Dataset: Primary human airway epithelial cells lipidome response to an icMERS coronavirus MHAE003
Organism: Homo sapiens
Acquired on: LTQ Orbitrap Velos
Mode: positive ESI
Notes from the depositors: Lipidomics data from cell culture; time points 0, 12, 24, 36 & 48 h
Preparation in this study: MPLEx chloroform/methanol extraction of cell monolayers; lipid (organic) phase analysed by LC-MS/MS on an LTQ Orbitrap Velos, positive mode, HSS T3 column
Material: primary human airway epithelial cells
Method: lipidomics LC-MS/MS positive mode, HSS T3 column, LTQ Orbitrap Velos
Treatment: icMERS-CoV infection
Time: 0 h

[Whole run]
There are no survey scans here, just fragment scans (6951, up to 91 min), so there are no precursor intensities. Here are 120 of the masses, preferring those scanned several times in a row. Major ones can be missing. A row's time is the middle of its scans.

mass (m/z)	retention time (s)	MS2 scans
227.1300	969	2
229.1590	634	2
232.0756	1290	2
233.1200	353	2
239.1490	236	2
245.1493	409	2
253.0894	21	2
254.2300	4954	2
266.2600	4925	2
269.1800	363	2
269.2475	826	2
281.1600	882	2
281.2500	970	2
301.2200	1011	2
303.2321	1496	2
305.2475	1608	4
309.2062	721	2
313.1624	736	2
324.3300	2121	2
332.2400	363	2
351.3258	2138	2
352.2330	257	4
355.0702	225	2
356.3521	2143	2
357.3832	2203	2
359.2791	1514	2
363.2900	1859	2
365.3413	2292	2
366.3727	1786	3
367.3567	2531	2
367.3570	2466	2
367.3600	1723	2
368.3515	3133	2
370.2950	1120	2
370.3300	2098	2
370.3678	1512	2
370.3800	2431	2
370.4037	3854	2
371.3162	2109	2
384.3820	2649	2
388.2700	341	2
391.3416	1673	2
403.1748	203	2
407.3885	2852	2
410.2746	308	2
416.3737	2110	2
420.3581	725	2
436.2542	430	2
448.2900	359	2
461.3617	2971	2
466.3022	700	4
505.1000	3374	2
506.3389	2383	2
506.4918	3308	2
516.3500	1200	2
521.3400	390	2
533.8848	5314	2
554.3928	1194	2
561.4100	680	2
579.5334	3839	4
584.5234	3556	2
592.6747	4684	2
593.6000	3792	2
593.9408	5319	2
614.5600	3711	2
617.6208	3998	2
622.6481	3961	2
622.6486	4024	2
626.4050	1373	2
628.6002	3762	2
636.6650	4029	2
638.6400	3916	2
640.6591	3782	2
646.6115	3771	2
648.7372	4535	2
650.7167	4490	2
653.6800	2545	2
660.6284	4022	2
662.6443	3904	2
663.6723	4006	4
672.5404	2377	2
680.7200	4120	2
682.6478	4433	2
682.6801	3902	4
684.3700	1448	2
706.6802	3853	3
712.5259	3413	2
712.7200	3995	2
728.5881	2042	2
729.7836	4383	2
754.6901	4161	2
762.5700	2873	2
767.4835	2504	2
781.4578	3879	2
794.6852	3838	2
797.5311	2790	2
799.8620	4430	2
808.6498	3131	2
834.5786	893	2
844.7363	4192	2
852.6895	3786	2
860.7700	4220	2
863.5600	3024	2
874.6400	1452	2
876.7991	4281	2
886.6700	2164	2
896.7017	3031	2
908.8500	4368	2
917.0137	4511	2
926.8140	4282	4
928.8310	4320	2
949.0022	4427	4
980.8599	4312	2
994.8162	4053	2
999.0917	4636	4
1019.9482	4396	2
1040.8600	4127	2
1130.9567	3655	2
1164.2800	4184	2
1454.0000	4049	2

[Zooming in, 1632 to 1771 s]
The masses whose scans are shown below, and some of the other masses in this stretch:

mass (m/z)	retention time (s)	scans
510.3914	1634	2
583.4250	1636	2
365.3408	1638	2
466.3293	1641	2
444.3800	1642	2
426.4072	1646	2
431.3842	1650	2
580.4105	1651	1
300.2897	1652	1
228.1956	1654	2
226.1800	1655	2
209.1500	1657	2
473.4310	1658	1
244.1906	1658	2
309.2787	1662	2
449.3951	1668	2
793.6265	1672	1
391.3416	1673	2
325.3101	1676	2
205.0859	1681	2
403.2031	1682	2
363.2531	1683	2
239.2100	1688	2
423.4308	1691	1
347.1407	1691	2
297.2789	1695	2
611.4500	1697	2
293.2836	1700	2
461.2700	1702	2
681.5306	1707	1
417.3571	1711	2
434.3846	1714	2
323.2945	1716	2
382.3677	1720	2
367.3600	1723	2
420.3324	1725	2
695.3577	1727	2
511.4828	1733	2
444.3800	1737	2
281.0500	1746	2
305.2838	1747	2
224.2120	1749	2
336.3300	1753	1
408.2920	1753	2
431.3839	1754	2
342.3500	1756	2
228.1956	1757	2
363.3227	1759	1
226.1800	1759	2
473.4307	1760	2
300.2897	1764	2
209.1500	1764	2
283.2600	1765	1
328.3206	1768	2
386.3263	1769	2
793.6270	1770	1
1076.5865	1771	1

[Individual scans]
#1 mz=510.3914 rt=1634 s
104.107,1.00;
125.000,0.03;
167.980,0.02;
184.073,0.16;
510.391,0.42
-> Likely the lipid LPC O-18:0 (C26H56NO6P, [M+H]+). (p = 0.75).
Assigned peaks:
- m/z 510.391 C26H57NO6P+ (precursor)
- m/z 184.073 C5H15NO4P+
- m/z 104.107 C5H14NO+

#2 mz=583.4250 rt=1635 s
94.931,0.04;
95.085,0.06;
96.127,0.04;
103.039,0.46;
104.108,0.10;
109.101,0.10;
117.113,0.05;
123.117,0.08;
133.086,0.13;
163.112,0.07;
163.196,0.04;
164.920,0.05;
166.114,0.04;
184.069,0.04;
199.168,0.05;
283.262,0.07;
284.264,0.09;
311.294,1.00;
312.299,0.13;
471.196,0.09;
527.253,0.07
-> Low-mass fragments fit 123.117 C9H15+, 109.101 C8H13+, 104.108 C5H14NO+, 103.039 C4H7O3+, 95.085 C7H11+.

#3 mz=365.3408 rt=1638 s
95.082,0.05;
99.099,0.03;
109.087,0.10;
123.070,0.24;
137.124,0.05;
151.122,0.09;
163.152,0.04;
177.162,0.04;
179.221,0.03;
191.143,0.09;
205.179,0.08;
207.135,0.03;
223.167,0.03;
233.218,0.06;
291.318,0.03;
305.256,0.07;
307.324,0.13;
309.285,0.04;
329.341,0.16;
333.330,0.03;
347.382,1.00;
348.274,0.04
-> Ion formula C24H45O2+; adduct and structure open. A better scan would help confirm this. Some main peaks are unassigned, so the spectrum may be mixed.

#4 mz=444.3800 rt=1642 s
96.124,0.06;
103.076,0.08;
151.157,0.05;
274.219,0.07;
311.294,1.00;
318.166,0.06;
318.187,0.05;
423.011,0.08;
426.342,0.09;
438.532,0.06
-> Low-mass fragments fit 103.076 C5H11O2+. Formula candidates: C29H50NO2+ 0.21.

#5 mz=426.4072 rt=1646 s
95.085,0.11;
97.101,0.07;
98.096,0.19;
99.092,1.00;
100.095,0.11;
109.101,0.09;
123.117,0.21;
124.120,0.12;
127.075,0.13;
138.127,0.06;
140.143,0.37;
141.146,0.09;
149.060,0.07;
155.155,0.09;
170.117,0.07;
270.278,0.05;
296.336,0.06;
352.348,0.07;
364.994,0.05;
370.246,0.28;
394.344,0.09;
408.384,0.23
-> Low-mass fragments fit 155.155 C9H19N2+, 140.143 C9H18N+, 138.127 C9H16N+, 123.117 C9H15+, 109.101 C8H13+, 99.092 C5H11N2+, 98.096 C6H12N+, 97.101 C7H13+, 95.085 C7H11+.

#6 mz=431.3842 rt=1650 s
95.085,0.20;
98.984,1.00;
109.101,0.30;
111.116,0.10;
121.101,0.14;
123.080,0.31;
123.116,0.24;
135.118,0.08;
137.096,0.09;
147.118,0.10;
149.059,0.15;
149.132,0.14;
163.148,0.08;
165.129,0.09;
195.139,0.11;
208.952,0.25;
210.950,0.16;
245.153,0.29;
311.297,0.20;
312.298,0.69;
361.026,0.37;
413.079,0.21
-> Low-mass fragments fit 163.148 C12H19+, 149.132 C11H17+, 147.118 C11H15+, 135.118 C10H15+, 123.116 C9H15+, 121.101 C9H13+, 111.116 C8H15+, 109.101 C8H13+, 95.085 C7H11+.

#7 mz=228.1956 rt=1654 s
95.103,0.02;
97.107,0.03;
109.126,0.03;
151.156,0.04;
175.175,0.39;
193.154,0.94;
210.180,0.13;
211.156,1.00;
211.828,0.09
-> Ion formula C13H26NO2+; adduct and structure open. A better scan would help confirm this. Some main peaks are unassigned, so the spectrum may be mixed.

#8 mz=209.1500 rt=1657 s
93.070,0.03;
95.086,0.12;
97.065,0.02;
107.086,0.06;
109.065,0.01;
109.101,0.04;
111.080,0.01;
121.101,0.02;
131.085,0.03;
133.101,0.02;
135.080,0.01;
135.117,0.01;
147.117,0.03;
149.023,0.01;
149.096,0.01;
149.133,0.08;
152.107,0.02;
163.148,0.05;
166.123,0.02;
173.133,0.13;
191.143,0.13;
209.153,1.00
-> Not annotated.

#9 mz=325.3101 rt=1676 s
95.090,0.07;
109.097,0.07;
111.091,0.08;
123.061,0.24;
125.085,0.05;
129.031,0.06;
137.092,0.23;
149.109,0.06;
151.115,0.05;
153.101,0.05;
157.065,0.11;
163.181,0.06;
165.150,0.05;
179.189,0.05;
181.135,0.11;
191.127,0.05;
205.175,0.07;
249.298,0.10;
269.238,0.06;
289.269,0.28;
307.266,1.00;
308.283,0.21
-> Ion formula C21H41O2+; adduct and structure open. A better scan would help confirm this. Some main peaks are unassigned, so the spectrum may be mixed.

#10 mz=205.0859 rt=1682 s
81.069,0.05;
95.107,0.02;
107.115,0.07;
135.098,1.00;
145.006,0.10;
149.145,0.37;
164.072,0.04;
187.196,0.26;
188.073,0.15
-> Ion formula C12H13O3+; adduct and structure open. A better scan would help confirm this. Some main peaks are unassigned, so the spectrum may be mixed.

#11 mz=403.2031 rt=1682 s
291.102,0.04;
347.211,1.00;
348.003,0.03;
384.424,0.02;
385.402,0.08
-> Best ion formula, uncertain: C23H32O4P+. A better scan would help confirm this.

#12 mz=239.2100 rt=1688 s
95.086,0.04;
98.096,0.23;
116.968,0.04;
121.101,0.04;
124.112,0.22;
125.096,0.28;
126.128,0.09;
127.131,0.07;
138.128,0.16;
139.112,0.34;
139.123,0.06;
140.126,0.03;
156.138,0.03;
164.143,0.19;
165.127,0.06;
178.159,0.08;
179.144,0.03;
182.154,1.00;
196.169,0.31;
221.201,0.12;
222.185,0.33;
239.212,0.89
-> C14H27N2O+; most likely C14H26N2O as [M+H]+. No structure assigned. (p = 0.71).
Assigned peaks:
- m/z 239.212 C14H27N2O+ (precursor)
- m/z 222.185 C14H24NO+ (NH3 lost)
- m/z 221.201 C14H25N2+ (H2O lost)
- m/z 196.169 C12H22NO+ (C2H5N lost)
- m/z 182.154 C11H20NO+ (C3H7N lost)
- m/z 178.159 C12H20N+ (C2H7NO lost)
- m/z 165.127 C11H17O+ (C3H10N2 lost)
- m/z 164.143 C11H18N+ (C3H9NO lost)
- m/z 139.123 C8H15N2+ (C6H12O lost)
- m/z 139.112 C9H15O+ (C5H12N2 lost)
- m/z 138.128 C9H16N+ (C5H11NO lost)
- m/z 126.128 C8H16N+ (C6H11NO lost)
- m/z 125.096 C8H13O+ (C6H14N2 lost)
- m/z 124.112 C8H14N+ (C6H13NO lost)
- m/z 121.101 C9H13+ (C5H14N2O lost)
- m/z 98.096 C6H12N+ (C8H15NO lost)

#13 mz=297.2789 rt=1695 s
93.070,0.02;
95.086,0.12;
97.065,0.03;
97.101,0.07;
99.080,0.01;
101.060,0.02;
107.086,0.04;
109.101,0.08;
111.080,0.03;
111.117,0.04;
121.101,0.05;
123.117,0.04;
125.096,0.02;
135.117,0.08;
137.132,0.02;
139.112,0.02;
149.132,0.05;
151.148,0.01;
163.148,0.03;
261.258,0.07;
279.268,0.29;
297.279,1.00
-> C19H37O2+; most likely C19H36O2 as [M+H]+. No structure assigned. (p = 0.86).
Assigned peaks:
- m/z 297.279 C19H37O2+ (precursor)
- m/z 279.268 C19H35O+ (H2O lost)
- m/z 261.258 C19H33+ (2 H2O lost)
- m/z 163.148 C12H19+
- m/z 151.148 C11H19+ (C8H18O2 lost)
- m/z 149.132 C11H17+
- m/z 139.112 C9H15O+ (C10H22O lost)
- m/z 137.132 C10H17+ (C9H20O2 lost)
- m/z 135.117 C10H15+
- m/z 125.096 C8H13O+ (C11H24O lost)
- m/z 123.117 C9H15+ (C10H22O2 lost)
- m/z 121.101 C9H13+
- m/z 111.117 C8H15+ (C11H22O2 lost)
- m/z 111.080 C7H11O+ (C12H26O lost)
- m/z 109.101 C8H13+ (C11H24O2 lost)
- m/z 107.086 C8H11+
- m/z 101.060 C5H9O2+ (C14H28 lost)
- m/z 97.101 C7H13+
- m/z 97.065 C6H9O+
- m/z 95.086 C7H11+
- m/z 93.070 C7H9+

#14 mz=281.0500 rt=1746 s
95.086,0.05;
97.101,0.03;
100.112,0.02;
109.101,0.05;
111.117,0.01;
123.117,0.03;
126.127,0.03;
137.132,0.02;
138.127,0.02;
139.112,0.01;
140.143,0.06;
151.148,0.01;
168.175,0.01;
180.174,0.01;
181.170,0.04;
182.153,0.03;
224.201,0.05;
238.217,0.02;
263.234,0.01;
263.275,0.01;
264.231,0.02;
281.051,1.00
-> No confident match or formula.

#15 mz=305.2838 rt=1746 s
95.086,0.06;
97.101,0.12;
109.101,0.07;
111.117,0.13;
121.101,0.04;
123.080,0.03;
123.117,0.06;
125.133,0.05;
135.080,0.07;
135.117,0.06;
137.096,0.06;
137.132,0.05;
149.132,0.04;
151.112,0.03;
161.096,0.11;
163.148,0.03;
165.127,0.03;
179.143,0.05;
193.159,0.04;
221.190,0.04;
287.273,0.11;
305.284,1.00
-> Ion formula C21H37O+; adduct and structure open. (p = 0.97).
Assigned peaks:
- m/z 305.284 C21H37O+ (precursor)
- m/z 287.273 C21H35+ (H2O lost)
- m/z 221.190 C15H25O+ (C6H12 lost)
- m/z 193.159 C13H21O+ (C8H16 lost)
- m/z 179.143 C12H19O+ (C9H18 lost)
- m/z 165.127 C11H17O+ (C10H20 lost)
- m/z 163.148 C12H19+ (C9H18O lost)
- m/z 151.112 C10H15O+ (C11H22 lost)
- m/z 149.132 C11H17+ (C10H20O lost)
- m/z 137.132 C10H17+ (C11H20O lost)
- m/z 137.096 C9H13O+ (C12H24 lost)
- m/z 135.117 C10H15+ (C11H22O lost)
- m/z 135.080 C9H11O+ (C12H26 lost)
- m/z 125.133 C9H17+ (C12H20O lost)
- m/z 123.117 C9H15+ (C12H22O lost)
- m/z 123.080 C8H11O+ (C13H26 lost)
- m/z 121.101 C9H13+ (C12H24O lost)
- m/z 111.117 C8H15+ (C13H22O lost)
- m/z 109.101 C8H13+ (C13H24O lost)
- m/z 97.101 C7H13+
- m/z 95.086 C7H11+

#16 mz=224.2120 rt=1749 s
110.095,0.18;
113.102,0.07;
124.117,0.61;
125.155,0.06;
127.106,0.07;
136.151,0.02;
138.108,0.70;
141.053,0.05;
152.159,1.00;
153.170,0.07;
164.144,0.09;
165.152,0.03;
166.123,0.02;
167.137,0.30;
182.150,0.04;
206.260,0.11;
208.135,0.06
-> Ion formula C13H26N3+; adduct and structure open. A better scan would help confirm this. Some main peaks are unassigned, so the spectrum may be mixed.

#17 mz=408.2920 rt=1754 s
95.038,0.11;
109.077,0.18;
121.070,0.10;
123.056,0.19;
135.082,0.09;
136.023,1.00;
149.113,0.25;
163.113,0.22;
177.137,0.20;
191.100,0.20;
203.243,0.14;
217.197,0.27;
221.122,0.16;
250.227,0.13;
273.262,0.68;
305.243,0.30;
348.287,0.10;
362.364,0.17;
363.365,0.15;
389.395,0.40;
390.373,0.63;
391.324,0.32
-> Ion formula C24H42NO2S+; adduct and structure open. A better scan would help confirm this. Some main peaks are unassigned, so the spectrum may be mixed.

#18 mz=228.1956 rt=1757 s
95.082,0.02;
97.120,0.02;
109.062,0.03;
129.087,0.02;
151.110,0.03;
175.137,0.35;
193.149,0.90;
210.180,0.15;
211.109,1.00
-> Best ion formula, uncertain: C13H26NO2+. A better scan would help confirm this. Some main peaks are unassigned, so the spectrum may be mixed.

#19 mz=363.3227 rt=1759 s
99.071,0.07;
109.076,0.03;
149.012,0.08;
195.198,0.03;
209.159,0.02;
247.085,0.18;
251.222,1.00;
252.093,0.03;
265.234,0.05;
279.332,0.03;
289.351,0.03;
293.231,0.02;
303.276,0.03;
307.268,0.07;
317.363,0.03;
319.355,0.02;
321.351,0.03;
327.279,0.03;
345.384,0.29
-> Best ion formula, uncertain: C22H44NaO2+. Another ion of the same compound would help confirm this. Some main peaks are unassigned, so the spectrum may be mixed.

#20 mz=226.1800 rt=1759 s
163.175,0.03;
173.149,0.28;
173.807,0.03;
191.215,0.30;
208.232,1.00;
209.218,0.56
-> Ion formula C13H24NO2+; adduct and structure open. A better scan would help confirm this. Some main peaks are unassigned, so the spectrum may be mixed.

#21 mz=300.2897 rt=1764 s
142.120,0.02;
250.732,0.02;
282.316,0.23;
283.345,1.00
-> Best ion formula, uncertain: C18H38NO2+. Some main peaks are unassigned, so the spectrum may be mixed.

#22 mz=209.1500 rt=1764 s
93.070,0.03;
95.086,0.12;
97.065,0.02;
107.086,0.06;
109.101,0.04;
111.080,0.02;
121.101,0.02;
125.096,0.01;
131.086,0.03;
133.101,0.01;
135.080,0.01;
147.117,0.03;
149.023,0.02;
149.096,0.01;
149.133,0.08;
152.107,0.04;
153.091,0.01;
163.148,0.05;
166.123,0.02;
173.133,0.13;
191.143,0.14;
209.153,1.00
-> Not annotated.

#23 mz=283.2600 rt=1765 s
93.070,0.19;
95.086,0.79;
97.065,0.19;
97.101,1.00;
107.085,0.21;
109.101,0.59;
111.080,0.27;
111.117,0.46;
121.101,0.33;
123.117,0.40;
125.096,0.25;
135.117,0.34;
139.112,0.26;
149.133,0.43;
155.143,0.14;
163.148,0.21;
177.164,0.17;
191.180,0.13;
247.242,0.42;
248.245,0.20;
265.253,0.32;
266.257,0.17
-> Unknown.

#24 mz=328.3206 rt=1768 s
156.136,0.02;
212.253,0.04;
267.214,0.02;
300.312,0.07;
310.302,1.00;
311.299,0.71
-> Best ion formula, uncertain: C20H42NO2+. A better scan would help confirm this. Some main peaks are unassigned, so the spectrum may be mixed.

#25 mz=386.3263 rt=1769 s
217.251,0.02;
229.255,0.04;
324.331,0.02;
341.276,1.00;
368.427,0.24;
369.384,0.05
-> Best ion formula, uncertain: C22H44NO4+. A better scan would help confirm this. Some main peaks are unassigned, so the spectrum may be mixed.

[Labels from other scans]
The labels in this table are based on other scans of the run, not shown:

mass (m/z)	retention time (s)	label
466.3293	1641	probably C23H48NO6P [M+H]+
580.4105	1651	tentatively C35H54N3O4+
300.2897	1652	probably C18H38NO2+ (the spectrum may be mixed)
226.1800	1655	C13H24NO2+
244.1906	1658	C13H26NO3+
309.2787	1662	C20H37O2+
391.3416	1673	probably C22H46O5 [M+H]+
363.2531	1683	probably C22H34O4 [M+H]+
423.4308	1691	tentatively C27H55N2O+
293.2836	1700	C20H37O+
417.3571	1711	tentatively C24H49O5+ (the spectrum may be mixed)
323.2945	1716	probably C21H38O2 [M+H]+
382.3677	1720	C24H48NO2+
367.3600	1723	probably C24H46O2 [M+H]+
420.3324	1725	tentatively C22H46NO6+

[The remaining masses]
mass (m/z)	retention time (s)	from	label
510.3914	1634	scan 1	likely LPC O-18:0, C26H56NO6P [M+H]+
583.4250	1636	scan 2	unknown
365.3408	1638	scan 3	probably C24H45O2+ (the spectrum may be mixed)
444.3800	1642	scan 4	unknown
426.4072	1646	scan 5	unknown
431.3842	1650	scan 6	unknown
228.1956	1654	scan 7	probably C13H26NO2+ (the spectrum may be mixed)
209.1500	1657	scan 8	unknown
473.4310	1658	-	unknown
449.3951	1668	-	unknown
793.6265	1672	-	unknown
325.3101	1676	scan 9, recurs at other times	probably C21H41O2+ (the spectrum may be mixed) (perhaps background, or a peak's tail)
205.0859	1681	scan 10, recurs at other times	probably C12H13O3+ (the spectrum may be mixed) (perhaps background, or a peak's tail)
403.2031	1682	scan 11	tentatively C23H32O4P+
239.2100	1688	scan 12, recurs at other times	probably C14H26N2O [M+H]+ (perhaps background, or a peak's tail)
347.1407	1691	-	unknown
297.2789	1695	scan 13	probably C19H36O2 [M+H]+
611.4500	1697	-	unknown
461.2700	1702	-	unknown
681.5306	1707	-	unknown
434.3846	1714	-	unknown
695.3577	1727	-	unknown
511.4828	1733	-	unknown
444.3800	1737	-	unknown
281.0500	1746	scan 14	unknown
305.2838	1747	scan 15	C21H37O+
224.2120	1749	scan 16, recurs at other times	probably C13H26N3+ (the spectrum may be mixed) (perhaps background, or a peak's tail)
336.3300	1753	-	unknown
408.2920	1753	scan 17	probably C24H42NO2S+ (the spectrum may be mixed)
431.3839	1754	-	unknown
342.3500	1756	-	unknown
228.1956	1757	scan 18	tentatively C13H26NO2+ (the spectrum may be mixed)
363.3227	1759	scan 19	tentatively C22H44NaO2+ (the spectrum may be mixed)
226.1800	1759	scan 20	probably C13H24NO2+ (the spectrum may be mixed)
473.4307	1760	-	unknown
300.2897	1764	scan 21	tentatively C18H38NO2+ (the spectrum may be mixed)
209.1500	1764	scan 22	unknown
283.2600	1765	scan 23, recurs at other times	unknown (perhaps background, or a peak's tail)
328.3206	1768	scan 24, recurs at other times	tentatively C20H42NO2+ (the spectrum may be mixed) (perhaps background, or a peak's tail)
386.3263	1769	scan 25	tentatively C22H44NO4+ (the spectrum may be mixed)
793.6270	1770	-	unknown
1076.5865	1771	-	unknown